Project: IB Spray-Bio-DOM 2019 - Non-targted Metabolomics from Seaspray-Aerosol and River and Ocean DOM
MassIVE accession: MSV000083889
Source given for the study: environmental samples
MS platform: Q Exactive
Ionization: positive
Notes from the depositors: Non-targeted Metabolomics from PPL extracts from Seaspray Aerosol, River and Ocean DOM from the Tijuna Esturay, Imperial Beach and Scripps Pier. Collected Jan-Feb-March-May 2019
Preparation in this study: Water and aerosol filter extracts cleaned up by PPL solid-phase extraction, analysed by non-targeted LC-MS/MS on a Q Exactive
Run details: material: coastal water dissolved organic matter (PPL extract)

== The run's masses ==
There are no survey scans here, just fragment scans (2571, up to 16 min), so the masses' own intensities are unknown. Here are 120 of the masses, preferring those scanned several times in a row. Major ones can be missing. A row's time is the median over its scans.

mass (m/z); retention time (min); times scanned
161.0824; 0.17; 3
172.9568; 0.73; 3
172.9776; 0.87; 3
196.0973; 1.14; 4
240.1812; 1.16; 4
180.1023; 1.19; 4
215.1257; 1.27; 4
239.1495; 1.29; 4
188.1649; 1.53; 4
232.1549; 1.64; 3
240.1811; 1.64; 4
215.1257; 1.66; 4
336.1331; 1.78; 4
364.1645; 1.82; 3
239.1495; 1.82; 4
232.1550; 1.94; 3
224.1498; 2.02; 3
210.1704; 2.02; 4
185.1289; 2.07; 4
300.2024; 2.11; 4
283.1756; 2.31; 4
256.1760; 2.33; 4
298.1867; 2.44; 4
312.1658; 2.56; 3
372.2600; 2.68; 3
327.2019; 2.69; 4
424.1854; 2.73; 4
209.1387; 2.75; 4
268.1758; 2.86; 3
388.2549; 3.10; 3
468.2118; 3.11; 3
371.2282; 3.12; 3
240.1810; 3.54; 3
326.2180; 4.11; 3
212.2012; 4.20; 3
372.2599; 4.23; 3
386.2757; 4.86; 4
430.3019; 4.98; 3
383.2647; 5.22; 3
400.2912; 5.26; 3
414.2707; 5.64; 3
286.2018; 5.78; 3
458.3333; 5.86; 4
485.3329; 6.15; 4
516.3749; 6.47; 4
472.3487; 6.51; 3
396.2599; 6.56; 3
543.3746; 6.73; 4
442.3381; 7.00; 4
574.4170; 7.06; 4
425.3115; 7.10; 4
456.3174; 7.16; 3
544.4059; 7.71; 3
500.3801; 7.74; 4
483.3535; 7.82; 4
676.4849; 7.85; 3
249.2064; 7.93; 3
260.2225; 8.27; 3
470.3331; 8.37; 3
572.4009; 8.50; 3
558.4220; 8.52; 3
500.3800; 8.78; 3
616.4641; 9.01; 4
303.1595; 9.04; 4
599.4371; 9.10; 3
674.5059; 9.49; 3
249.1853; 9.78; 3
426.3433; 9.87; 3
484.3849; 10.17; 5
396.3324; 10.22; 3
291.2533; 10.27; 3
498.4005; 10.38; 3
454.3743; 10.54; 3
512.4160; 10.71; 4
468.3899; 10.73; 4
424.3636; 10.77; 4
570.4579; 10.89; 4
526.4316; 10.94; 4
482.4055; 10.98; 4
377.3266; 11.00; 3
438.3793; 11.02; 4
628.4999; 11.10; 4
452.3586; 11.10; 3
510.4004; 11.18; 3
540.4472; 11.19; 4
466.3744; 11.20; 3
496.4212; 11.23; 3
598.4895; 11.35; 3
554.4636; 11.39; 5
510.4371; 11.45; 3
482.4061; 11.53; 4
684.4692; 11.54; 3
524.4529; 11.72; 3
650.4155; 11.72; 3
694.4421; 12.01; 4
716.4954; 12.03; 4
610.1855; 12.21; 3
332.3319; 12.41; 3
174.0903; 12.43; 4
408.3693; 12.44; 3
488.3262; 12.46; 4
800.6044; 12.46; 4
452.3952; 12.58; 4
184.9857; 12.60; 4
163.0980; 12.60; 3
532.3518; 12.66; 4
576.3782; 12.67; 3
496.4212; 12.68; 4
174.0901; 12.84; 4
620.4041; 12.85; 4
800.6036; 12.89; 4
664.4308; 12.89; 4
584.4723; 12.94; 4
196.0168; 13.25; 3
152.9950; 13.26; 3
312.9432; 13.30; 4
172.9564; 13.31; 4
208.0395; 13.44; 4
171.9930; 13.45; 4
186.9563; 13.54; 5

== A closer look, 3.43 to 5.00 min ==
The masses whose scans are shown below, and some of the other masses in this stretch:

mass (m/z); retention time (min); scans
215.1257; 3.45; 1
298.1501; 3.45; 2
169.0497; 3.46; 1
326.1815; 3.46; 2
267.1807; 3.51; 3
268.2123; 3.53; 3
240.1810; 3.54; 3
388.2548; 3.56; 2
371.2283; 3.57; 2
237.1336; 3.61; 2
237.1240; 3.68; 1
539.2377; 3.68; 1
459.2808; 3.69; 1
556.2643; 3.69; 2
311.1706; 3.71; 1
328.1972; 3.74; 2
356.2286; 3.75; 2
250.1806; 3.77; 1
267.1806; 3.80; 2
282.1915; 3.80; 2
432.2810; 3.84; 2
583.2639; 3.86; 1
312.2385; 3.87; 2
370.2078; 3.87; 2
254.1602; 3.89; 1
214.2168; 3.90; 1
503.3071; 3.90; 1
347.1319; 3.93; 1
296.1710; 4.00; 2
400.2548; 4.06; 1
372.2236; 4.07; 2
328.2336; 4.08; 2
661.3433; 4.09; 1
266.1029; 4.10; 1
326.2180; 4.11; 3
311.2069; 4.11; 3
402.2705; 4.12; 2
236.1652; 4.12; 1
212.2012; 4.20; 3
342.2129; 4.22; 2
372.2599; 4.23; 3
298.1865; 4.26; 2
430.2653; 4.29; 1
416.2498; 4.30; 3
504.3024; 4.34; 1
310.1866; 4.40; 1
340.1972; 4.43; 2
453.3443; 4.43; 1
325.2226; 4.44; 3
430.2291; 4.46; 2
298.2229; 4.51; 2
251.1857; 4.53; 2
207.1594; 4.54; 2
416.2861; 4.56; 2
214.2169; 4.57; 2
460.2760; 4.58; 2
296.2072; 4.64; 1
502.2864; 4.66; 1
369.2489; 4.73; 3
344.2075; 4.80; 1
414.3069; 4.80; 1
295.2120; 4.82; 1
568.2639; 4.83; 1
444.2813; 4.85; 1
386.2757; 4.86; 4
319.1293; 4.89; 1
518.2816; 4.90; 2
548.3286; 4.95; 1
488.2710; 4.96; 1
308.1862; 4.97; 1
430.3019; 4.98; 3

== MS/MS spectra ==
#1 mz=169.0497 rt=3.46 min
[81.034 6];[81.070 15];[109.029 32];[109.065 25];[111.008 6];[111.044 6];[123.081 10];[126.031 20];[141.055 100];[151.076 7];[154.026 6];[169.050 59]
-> Precursor loses CO to 141.055, C2H4O2 to 109.029. Assigned ions: 141.055 C7H9O3+, 111.044 C6H7O2+, 109.029 C6H5O2+, 81.070 C6H9+. Tentatively 2,6-Dimethoxyquinone, COC1=CC(=O)C=C(OC)C1=O (C8H8O4, [M+H]+). Confidence 0.66.
Ranked candidates for C8H8O4 [M+H]+:
2,6-Dimethoxyquinone, COC1=CC(=O)C=C(OC)C1=O: 0.66
2,5-Dimethoxy-1,4-benzoquinone, COC1=CC(=O)C(OC)=CC1=O: 0.08
4,5-dimethoxycyclohexa-3,5-diene-1,2-dione, COC1=CC(=O)C(=O)C=C1OC: 0.07
3,5-dimethoxycyclohexa-3,5-diene-1,2-dione, COC1=CC(=O)C(=O)C(OC)=C1: 0.03
something else: 0.16

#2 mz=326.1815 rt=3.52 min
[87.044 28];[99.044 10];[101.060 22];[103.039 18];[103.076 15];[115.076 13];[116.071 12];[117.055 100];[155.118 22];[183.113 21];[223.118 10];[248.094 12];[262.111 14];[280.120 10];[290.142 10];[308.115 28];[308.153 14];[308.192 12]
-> Best ion formula, uncertain: C13H28NO8+. Confidence 0.59.
Ranked candidates for C13H24O8 [M+NH4]+:
COC(=O)CCOCCOCCOCCOCCC(=O)O: 0.06
COC(=O)CCOCCOCCOCCOCC(=O)OC: 0.05
something else: 0.89

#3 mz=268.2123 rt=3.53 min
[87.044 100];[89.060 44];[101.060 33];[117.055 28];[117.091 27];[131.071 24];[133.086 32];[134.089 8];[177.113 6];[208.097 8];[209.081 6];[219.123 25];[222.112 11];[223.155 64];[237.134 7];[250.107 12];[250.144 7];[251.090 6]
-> Precursor loses C2H7N to 223.155. Ion C12H30NO5+, likely [M+NH4]+ of C12H26O5; structure open. Confidence 0.84.

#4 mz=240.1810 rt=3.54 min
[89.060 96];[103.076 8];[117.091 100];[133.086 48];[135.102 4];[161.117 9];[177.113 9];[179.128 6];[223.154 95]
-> Precursor loses NH3 to 223.154. Tentatively 3,6,9,12-Tetraoxatetradecan-1-ol, CCOCCOCCOCCOCCO (C10H22O5, [M+NH4]+). Confidence 0.69.
Ranked candidates for C10H22O5 [M+NH4]+:
3,6,9,12-Tetraoxatetradecan-1-ol, CCOCCOCCOCCOCCO: 0.69
something else: 0.31

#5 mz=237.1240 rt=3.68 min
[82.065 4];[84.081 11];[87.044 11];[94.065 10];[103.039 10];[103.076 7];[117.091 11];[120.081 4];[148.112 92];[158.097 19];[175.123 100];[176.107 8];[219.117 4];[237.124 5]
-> Fragments: 175.123 C11H15N2+, 158.097 C11H12N+, 148.112 C10H14N+. Ion formula C12H17N2O3+; adduct and structure open. Confidence 1.00.
Ranked candidates for C12H18N2O4 [M+H-H2O]+:
pyrraline, NC(CCCCn1c(C=O)ccc1CO)C(=O)O: 0.25
something else: 0.75

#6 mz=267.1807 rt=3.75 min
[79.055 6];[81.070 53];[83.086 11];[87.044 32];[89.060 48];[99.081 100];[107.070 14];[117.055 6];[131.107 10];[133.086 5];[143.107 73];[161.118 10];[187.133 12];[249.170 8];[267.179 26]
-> Ion formula C12H27O6+; adduct and structure open. Confidence 1.00.

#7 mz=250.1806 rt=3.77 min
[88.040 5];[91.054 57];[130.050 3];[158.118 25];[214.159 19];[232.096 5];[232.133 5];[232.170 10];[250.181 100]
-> Assigned product ions: 158.118 C8H16NO2+, 91.054 C7H7+. Ion C15H24NO2+, likely [M+H]+ of C15H23NO2; structure open. Confidence 0.91.
Ranked candidates for C15H23NO2 [M+H]+:
6-(1-phenylpropan-2-ylamino)hexanoic acid, CC(Cc1ccccc1)NCCCCCC(=O)O: 0.34
6-[benzyl(ethyl)amino]hexanoic acid, CCN(CCCCCC(=O)O)Cc1ccccc1: 0.08
something else: 0.58

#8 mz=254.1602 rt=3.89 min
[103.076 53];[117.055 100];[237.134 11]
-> Ion formula C10H24NO6+; adduct and structure open. Confidence 1.00.

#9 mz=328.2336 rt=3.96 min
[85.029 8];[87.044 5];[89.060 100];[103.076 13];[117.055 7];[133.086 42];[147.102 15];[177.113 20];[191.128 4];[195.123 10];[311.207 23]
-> Fragments: 311.207 C14H31O7+, 89.060 C4H9O2+. Ion C14H34NO7+, likely [M+NH4]+ of C14H30O7; structure open. Confidence 0.99.
Ranked candidates for C14H30O7 [M+NH4]+:
OCCCOCCOCCOCCOCCOCCCO: 0.10
OCCCOCCCOCCOCCOCCOCCO (in silico): 0.05
CC(O)COC(C)COCCOCCOCCOCCO (in silico): 0.04
something else: 0.81

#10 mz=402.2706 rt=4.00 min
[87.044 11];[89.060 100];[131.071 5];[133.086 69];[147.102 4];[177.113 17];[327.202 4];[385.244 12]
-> Ion C17H40NO9+, likely [M+NH4]+ of C17H36O9; structure open. Confidence 0.98.

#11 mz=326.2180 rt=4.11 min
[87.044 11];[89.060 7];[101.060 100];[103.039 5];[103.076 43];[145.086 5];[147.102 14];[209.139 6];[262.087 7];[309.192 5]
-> Assigned ions: 147.102 C7H15O3+, 103.076 C5H11O2+, 101.060 C5H9O2+, 87.044 C4H7O2+. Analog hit: 2,5,8,11,14,17-Hexaoxaoctadecane | COCCOCCOCCOCCOCCOC | [M+NH4]+ | delta +42.0106 | +C2H2O. That gives C14H28O7 ([M+NH4]+). Treat the relationship as a lead only.

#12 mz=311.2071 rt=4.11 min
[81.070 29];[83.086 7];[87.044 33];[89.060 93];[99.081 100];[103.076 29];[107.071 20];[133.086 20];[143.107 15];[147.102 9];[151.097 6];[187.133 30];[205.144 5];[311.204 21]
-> Ion C14H31O7+, likely [M+H]+ of C14H30O7; structure open. Confidence 0.96.

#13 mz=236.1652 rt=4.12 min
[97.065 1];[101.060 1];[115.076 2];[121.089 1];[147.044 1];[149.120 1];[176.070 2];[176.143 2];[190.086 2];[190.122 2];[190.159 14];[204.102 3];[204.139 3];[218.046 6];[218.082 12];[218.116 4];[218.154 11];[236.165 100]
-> Precursor loses H2O to 218.154, CH4O to 204.139, CH2O2 to 190.159, C2H4O2 to 176.143. Fragment formulas: 218.154 C14H20NO+, 204.139 C13H18NO+, 190.159 C13H20N+, 176.143 C12H18N+. Ion C14H22NO2+, likely [M+H]+ of C14H21NO2; structure open. Confidence 0.77.

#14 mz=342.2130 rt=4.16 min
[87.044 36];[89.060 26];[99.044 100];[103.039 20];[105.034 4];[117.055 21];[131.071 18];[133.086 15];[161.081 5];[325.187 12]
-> Ion C14H32NO8+, likely [M+NH4]+ of C14H28O8; structure open. Confidence 0.99.
Ranked candidates for C14H28O8 [M+NH4]+:
COC(=O)CCOCCOCCOCCOCCOCCO: 0.23
something else: 0.77

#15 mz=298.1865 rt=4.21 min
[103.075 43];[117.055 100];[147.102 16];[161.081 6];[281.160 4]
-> Assigned product ions: 161.081 C7H13O4+, 147.102 C7H15O3+, 117.055 C5H9O3+, 103.075 C5H11O2+. Ion C12H28NO7+, likely [M+NH4]+ of C12H24O7; structure open. Confidence 1.00.
Ranked candidates for C12H24O7 [M+NH4]+:
COCCOCCOCCOCCOCC(=O)OC: 0.43
COCCOCCOCCOCCOC(=O)COC: 0.25
something else: 0.32

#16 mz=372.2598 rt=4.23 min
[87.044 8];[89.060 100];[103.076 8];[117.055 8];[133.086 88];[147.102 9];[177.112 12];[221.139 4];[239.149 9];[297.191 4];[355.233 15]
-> Ion C16H38NO8+, likely [M+NH4]+ of C16H34O8; structure open. Confidence 0.96. Class: Organooxygen compounds.

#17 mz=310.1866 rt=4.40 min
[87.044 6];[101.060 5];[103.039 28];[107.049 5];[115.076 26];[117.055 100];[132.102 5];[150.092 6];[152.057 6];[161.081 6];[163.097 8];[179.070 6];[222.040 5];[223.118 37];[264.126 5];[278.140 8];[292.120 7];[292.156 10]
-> Assigned ions: 223.118 C9H19O6+, 179.070 C10H11O3+, 163.097 C7H15O4+, 117.055 C5H9O3+, 115.076 C6H11O2+, 103.039 C4H7O3+. Best ion formula, uncertain: C13H28NO7+. Confidence 0.64.

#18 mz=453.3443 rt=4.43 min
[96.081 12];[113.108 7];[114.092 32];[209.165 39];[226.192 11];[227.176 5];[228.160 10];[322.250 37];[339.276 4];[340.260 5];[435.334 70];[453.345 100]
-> Ion formula C24H45N4O4+; adduct and structure open. Confidence 0.99.

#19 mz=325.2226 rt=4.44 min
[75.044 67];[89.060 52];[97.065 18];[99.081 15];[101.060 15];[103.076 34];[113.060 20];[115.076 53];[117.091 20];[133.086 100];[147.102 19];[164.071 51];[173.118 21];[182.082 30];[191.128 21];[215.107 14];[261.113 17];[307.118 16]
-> Peaks explained: 115.076 C6H11O2+, 75.044 C3H7O2+. Ion C15H33O7+, likely [M+H]+ of C15H32O7; structure open. Confidence 0.92.

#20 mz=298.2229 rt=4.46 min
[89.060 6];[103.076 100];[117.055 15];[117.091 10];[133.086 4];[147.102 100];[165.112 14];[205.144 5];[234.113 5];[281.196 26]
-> Ion C13H32NO6+, likely [M+NH4]+ of C13H28O6; structure open. Confidence 0.99.

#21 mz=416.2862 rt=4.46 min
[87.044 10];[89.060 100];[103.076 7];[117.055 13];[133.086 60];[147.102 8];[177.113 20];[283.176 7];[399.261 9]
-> Ion C18H42NO9+, likely [M+NH4]+ of C18H38O9; structure open. Confidence 0.98.
Ranked candidates for C18H38O9 [M+NH4]+:
CC(O)COC(C)COCCOCCOCCOCCOCCOCCO (in silico): 0.13
COCCOCCOCCOCCOCCOCCOCCOCCCO: 0.05
COCCOCCOCCOCCOCCOCCOCCOCCOC: 0.05
CC(CO)OCC(C)OCCOCCOCCOCCOCCOCCO (in silico): 0.03
something else: 0.74

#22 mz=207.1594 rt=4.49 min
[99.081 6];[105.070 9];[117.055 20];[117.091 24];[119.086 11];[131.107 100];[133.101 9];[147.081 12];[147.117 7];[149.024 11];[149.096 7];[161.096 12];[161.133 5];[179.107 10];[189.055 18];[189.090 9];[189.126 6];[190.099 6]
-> Assigned product ions: 131.107 C7H15O2+, 119.086 C9H11+, 117.091 C6H13O2+, 105.070 C8H9+, 99.081 C6H11O+. Ion C10H23O4+, likely [M+H]+ of C10H22O4; structure open. Confidence 0.95. Class: Organooxygen compounds.

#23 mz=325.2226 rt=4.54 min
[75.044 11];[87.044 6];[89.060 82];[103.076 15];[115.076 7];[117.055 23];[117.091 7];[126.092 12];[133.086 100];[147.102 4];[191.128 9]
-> Ion C15H33O7+, likely [M+H]+ of C15H32O7; structure open. Confidence 0.91.

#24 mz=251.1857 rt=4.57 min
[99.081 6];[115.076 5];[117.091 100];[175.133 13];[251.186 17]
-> Peaks explained: 175.133 C9H19O3+, 117.091 C6H13O2+, 99.081 C6H11O+. Ion formula C12H27O5+; adduct and structure open. Confidence 1.00.

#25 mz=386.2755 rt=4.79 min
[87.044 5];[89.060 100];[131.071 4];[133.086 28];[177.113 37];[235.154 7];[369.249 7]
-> Ion C17H40NO8+, likely [M+NH4]+ of C17H36O8; structure open. Confidence 0.99.
Ranked candidates for C17H36O8 [M+NH4]+:
CC(O)COC(C)COC(C)COCCOCCOCCOCCO (in silico): 0.07
CC(CO)OCC(C)OCC(C)OCCOCCOCCOCCO (in silico): 0.06
something else: 0.87

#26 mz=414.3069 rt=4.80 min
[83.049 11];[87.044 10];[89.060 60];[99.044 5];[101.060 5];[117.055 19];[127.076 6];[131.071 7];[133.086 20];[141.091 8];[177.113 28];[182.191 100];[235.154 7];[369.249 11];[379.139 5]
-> Precursor loses C2H7N to 369.249. Best ion formula, uncertain: C19H44NO8+. The call may need more than this one scan. Confidence 0.67.

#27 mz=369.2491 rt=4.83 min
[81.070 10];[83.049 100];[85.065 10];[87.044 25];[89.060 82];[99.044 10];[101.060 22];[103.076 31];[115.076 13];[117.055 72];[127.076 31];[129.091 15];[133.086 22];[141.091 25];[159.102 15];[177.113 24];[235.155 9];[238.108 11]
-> Ion formula C17H37O8+; adduct and structure open. Another ion of the same compound would help confirm this. Confidence 0.91.

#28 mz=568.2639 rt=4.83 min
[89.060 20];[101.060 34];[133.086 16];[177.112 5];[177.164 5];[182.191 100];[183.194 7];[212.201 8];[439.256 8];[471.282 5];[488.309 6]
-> By mass alone: 101.060 C5H9O2+, 89.060 C4H9O2+. Tentative formulas, best first: C28H39N3NaO8+ 0.13; C21H46NO14S+ 0.10.

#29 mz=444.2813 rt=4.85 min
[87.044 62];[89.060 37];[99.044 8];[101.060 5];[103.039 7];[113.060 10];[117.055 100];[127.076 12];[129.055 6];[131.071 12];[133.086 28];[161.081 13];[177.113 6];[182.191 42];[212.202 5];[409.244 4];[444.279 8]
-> Assigned product ions: 117.055 C5H9O3+, 87.044 C4H7O2+. Ion formula C19H42NO10+; adduct and structure open. Confidence 0.96.

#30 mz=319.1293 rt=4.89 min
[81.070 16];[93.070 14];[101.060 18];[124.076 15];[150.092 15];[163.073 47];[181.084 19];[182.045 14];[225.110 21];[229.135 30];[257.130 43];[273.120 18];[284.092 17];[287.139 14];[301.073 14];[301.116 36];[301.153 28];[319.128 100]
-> Precursor loses H2O + NH3 to 284.092. Best ion formula, uncertain: C16H19N2O5+. Confidence 0.65.

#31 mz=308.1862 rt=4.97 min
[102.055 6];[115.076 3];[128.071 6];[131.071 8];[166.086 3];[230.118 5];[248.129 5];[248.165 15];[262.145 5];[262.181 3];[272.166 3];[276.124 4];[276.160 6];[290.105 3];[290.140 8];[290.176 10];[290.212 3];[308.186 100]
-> Precursor loses H2O to 290.176, CH4O to 276.160, C2H6O to 262.145, C2H4O2 to 248.165. Best ion formula, uncertain: C17H26NO4+. This scan alone may not settle the call. Confidence 0.77.

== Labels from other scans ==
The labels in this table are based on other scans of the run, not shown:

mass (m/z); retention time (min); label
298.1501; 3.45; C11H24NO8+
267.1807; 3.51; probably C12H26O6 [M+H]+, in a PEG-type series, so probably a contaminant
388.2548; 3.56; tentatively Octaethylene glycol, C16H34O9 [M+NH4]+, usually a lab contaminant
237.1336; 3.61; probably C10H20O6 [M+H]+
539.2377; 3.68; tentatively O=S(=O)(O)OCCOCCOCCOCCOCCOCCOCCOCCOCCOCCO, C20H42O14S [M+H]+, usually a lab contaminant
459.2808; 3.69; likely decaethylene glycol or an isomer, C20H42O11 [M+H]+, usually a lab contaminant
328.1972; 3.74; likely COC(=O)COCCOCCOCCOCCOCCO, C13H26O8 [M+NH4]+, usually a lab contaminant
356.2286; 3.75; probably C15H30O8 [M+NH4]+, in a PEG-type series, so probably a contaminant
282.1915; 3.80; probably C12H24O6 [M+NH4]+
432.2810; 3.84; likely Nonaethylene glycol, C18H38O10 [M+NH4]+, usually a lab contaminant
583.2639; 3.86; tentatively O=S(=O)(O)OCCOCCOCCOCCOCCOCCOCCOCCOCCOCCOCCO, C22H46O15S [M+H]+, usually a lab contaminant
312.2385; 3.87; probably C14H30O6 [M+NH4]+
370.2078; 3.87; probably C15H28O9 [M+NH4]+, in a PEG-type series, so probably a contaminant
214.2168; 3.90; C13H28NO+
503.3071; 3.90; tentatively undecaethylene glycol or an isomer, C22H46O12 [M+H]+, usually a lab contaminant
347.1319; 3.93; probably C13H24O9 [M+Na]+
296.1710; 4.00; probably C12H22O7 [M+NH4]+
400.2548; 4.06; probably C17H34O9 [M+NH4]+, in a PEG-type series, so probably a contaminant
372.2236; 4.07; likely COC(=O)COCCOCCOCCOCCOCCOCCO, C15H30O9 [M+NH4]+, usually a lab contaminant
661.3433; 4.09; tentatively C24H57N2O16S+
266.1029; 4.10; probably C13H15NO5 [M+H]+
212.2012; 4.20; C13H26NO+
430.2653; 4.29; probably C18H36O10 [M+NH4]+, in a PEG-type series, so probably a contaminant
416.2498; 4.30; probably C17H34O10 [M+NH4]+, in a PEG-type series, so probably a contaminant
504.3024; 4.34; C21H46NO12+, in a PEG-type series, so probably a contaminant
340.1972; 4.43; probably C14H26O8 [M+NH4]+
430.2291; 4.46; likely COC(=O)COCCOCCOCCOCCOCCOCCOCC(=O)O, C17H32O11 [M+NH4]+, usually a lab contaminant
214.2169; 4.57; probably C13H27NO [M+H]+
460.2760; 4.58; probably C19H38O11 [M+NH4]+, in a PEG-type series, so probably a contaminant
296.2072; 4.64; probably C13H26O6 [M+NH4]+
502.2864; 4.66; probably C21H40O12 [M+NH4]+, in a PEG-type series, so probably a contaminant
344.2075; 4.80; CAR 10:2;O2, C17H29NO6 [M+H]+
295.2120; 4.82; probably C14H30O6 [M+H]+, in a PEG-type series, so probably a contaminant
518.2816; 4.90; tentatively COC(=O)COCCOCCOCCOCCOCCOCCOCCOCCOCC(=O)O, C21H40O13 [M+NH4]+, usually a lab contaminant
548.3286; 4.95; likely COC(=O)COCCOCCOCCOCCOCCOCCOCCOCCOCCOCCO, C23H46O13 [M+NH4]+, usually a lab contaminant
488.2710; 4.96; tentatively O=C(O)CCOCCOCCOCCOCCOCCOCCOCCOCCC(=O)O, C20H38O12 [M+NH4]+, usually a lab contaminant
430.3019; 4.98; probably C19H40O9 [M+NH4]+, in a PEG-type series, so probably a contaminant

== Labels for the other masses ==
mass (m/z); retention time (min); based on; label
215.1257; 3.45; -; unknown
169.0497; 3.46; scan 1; tentatively 2,6-Dimethoxyquinone, C8H8O4 [M+H]+
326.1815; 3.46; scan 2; tentatively C13H28NO8+, in a PEG-type series, so probably a contaminant
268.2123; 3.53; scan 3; probably C12H26O5 [M+NH4]+
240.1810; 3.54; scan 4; tentatively 3,6,9,12-Tetraoxatetradecan-1-ol, C10H22O5 [M+NH4]+, usually a lab contaminant
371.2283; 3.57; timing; probably [M+H]+ of the molecule that gives 388.2548 (tentatively Octaethylene glycol), usually a lab contaminant
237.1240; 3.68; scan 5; C12H17N2O3+
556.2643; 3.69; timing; probably [M+NH4]+ of the molecule that gives 539.2377 (tentatively O=S(=O)(O)OCCOCCOCCOCCOCCOCCOCCOCCOCCOCCO), usually a lab contaminant
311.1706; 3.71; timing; probably [M+H]+ of the molecule that gives 328.1972 (likely COC(=O)COCCOCCOCCOCCOCCO), usually a lab contaminant
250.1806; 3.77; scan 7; probably C15H23NO2 [M+H]+
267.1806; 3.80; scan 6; C12H27O6+, in a PEG-type series, so probably a contaminant
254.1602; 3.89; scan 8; C10H24NO6+, in a PEG-type series, so probably a contaminant
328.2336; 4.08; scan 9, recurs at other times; probably C14H30O7 [M+NH4]+ (perhaps background, or a peak's tail)
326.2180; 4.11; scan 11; probably C14H28O7 [M+NH4]+
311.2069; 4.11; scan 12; probably C14H30O7 [M+H]+, in a PEG-type series, so probably a contaminant
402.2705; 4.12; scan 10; probably C17H36O9 [M+NH4]+, in a PEG-type series, so probably a contaminant
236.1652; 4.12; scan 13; probably C14H21NO2 [M+H]+
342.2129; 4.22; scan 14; probably C14H28O8 [M+NH4]+
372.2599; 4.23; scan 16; probably C16H34O8 [M+NH4]+
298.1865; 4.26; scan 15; probably C12H24O7 [M+NH4]+, in a PEG-type series, so probably a contaminant
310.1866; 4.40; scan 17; tentatively C13H28NO7+
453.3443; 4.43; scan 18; C24H45N4O4+
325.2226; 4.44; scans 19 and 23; probably C15H32O7 [M+H]+
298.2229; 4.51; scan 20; probably C13H28O6 [M+NH4]+, in a PEG-type series, so probably a contaminant
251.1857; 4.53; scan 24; C12H27O5+, in a PEG-type series, so probably a contaminant
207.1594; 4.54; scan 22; probably C10H22O4 [M+H]+, in a PEG-type series, so probably a contaminant
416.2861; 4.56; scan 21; probably C18H38O9 [M+NH4]+
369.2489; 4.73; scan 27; probably C17H37O8+
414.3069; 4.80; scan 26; tentatively C19H44NO8+
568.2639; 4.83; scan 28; unknown
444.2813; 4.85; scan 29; C19H42NO10+, in a PEG-type series, so probably a contaminant
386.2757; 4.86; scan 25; probably C17H36O8 [M+NH4]+, in a PEG-type series, so probably a contaminant
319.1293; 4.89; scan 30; tentatively C16H19N2O5+
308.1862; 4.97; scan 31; tentatively C17H26NO4+

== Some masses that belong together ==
- At 3.56 min, 2 masses probably come from one molecule, tentatively Octaethylene glycol (C16H34O9), usually a lab contaminant: 388.2548 [M+NH4]+ and 371.2283 [M+H]+.
- At 3.68 min, 2 masses probably come from one molecule, tentatively O=S(=O)(O)OCCOCCOCCOCCOCCOCCOCCOCCOCCOCCO (C20H42O14S), usually a lab contaminant: 539.2377 [M+H]+ and 556.2643 [M+NH4]+.
- At 3.74 min, 2 masses probably come from one molecule, likely COC(=O)COCCOCCOCCOCCOCCO (C13H26O8), usually a lab contaminant: 328.1972 [M+NH4]+ and 311.1706 [M+H]+.